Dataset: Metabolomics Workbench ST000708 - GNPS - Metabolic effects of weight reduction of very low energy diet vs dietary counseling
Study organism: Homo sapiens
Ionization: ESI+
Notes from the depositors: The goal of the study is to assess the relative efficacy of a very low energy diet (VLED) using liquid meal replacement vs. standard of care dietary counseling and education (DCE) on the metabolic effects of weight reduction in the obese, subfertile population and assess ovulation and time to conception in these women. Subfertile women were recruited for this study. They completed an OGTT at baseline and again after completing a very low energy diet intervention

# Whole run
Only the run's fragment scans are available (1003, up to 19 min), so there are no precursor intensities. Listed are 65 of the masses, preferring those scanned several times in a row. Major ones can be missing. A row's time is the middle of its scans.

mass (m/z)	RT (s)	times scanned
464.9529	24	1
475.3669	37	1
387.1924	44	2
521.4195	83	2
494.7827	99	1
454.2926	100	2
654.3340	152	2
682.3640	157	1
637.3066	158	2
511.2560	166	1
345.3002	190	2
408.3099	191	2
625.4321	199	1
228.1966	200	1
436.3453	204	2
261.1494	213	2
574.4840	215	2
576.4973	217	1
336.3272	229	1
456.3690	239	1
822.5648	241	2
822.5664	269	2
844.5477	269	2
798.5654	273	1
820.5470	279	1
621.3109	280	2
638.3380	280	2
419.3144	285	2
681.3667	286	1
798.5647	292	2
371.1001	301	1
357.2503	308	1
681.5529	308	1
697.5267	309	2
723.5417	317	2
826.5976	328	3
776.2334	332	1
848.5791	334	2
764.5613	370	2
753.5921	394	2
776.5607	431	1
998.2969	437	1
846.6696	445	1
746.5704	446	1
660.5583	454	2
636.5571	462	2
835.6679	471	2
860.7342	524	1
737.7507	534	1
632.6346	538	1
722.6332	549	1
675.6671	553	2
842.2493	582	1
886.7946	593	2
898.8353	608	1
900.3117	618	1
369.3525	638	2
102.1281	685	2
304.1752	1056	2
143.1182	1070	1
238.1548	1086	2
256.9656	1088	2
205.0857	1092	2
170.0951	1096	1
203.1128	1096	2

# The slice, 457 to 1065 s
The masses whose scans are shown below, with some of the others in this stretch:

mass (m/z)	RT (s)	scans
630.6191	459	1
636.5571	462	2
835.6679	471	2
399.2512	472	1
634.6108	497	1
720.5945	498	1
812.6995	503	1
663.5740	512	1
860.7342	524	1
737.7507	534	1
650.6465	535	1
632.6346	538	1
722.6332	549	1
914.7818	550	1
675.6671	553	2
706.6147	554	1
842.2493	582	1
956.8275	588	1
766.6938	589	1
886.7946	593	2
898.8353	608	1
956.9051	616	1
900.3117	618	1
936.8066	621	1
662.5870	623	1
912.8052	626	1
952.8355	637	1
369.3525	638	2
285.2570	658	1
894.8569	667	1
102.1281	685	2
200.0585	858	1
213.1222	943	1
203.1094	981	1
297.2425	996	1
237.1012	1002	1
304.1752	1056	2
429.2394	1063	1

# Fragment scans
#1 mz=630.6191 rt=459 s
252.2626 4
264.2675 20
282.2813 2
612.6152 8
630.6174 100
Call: Composition C42H80NO2+; not identified further. A better scan would help confirm this.

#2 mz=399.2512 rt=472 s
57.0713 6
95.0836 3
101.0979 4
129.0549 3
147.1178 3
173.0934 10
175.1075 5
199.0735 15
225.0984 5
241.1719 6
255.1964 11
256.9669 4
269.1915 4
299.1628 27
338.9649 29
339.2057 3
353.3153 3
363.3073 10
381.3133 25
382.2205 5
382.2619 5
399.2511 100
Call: Best ion formula, uncertain: C18H40O7P+.

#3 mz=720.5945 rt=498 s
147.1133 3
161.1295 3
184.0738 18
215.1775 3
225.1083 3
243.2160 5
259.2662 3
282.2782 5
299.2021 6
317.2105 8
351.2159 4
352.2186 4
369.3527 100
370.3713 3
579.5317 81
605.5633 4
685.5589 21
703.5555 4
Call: [M+NH4]+ of C47H74O4; best candidate, uncertain: CCCCCC(O)C=CC1C(=O)C=CC1CC=CCCCC(=O)OC1CCC2(C)C(=CCC3C2CCC2(C)C(C(C)CCCC(C)C)CCC32)C1. Estimated probability 0.70. Class: Steroids and steroid derivatives.
Ranked candidates for C47H74O4 [M+NH4]+: 0.70 CCCCCC(O)C=CC1C(=O)C=CC1CC=CCCCC(=O)OC1CCC2(C)C(=CCC3C2CCC2(C)C(C(C)CCCC(C)C)CCC32)C1; 0.30 not listed
Fragment ions: 299.2021 C20H27O2+; 317.2105 C20H29O3+; 369.3527 C27H45+; 685.5589 C47H73O3+ (loss of H2O + NH3)

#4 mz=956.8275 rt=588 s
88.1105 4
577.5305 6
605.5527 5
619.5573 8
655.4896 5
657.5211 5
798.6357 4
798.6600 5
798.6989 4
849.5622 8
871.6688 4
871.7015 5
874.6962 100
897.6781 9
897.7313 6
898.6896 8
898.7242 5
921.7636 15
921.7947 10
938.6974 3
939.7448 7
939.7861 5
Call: Best ion formula, uncertain: C60H110NO7+. This ion alone may not settle the call.

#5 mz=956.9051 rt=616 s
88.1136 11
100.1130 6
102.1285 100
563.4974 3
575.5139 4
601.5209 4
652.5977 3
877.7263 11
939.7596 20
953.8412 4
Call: Low-mass fragments fit 102.1285 C6H16N+, 100.1130 C6H14N+. No formula scored well. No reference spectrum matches.

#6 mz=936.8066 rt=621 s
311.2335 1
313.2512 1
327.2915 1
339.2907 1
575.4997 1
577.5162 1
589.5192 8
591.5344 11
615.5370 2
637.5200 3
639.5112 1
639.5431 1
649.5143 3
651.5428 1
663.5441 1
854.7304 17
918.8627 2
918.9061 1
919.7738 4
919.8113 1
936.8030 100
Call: Composition C60H106NO6+; not identified further. Estimated probability 0.99. Class: Glycerolipids.
Fragment ions: 589.5192 C38H69O4+; 591.5344 C38H71O4+; 615.5370 C40H71O4+; 637.5200 C42H69O4+; 919.7738 C60H103O6+ (loss of NH3); 936.8030 precursor

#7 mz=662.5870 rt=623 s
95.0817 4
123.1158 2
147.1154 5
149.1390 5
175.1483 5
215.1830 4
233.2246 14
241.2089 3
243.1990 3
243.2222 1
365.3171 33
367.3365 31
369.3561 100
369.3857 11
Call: Composition C45H76NO2+; not identified further. A better scan would help confirm this.

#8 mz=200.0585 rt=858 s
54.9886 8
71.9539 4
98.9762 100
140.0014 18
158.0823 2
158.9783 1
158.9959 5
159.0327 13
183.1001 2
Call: Probably not a sample metabolite as such: calcium adduct ion, CaC7H14NO3+. Estimated probability 0.58.

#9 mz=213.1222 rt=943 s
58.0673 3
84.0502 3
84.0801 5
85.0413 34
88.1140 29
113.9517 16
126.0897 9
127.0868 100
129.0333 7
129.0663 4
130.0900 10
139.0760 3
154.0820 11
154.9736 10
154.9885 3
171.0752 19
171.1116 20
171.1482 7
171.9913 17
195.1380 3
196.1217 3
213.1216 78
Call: Losses from the precursor: C2H2O to 171.1116, C3H6 to 171.0752. No formula scored well. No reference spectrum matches.

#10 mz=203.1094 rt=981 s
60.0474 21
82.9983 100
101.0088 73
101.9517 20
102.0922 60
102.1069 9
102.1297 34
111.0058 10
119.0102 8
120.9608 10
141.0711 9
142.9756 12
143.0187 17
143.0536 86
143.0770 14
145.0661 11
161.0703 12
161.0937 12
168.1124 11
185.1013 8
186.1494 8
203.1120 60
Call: Low-mass fragments fit 141.0711 C11H9+. No formula scored well. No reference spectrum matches.

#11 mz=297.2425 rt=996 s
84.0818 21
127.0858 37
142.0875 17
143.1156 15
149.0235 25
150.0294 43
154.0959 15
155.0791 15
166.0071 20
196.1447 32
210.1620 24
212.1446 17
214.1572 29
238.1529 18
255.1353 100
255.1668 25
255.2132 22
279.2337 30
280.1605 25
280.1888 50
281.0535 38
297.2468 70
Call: Low-mass fragments fit 84.0818 C5H10N+. Often a marker: 84.0818 (lysine or pipecolate immonium); isomers are possible. No formula scored well. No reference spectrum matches.

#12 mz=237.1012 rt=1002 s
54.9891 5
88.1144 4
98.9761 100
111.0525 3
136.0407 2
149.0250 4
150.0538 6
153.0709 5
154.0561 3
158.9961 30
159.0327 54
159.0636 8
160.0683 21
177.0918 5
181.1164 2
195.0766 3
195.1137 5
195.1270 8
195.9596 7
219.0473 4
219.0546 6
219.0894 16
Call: Reads as metal adduct ion. Estimated probability 0.64.

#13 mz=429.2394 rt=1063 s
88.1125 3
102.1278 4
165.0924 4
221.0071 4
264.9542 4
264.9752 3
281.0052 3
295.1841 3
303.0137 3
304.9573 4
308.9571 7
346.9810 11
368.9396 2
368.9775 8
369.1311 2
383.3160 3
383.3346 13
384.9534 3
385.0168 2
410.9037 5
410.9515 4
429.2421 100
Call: Low-mass fragments fit 102.1278 C6H16N+, 88.1125 C5H14N+. No formula scored well. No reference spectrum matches.

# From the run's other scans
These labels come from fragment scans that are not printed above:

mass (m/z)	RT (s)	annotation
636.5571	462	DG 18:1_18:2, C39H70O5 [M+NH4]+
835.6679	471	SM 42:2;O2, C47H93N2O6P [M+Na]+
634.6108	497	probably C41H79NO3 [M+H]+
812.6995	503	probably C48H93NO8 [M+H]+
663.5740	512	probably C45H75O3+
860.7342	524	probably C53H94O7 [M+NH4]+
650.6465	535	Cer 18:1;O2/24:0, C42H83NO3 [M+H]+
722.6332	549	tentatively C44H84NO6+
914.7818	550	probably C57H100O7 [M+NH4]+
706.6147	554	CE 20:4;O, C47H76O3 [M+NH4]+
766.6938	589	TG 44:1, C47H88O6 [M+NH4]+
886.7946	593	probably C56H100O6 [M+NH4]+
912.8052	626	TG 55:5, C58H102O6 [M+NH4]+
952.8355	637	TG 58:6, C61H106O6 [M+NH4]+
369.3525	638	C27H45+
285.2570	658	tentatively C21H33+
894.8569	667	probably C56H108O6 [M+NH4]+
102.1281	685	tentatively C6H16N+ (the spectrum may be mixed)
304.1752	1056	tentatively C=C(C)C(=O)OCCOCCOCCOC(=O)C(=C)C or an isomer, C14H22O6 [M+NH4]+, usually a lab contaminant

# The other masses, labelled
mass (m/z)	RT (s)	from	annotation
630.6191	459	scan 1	probably C42H80NO2+
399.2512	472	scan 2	tentatively C18H40O7P+
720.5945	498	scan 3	tentatively CCCCCC(O)C=CC1C(=O)C=CC1CC=CCCCC(=O)OC1CCC2(C)C(=CCC3C2CCC2(C)C(C(C)CCCC(C)C)CCC32)C1, C47H74O4 [M+NH4]+
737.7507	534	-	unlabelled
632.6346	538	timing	probably [M+H-H2O]+ of the molecule that gives 650.6465 (Cer 18:1;O2/24:0)
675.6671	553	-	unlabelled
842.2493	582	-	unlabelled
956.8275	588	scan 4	tentatively C60H110NO7+
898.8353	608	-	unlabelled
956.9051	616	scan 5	unlabelled
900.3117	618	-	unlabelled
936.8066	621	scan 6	C60H106NO6+
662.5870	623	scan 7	probably C45H76NO2+
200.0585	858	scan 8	probably a calcium adduct ion
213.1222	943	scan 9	unlabelled
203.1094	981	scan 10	unlabelled
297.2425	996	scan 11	unlabelled
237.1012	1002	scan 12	probably a metal adduct ion
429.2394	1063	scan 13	unlabelled

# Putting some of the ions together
- At 535 s, 2 masses probably come from one molecule, Cer 18:1;O2/24:0 (C42H83NO3): 650.6465 [M+H]+ and 632.6346 [M+H-H2O]+.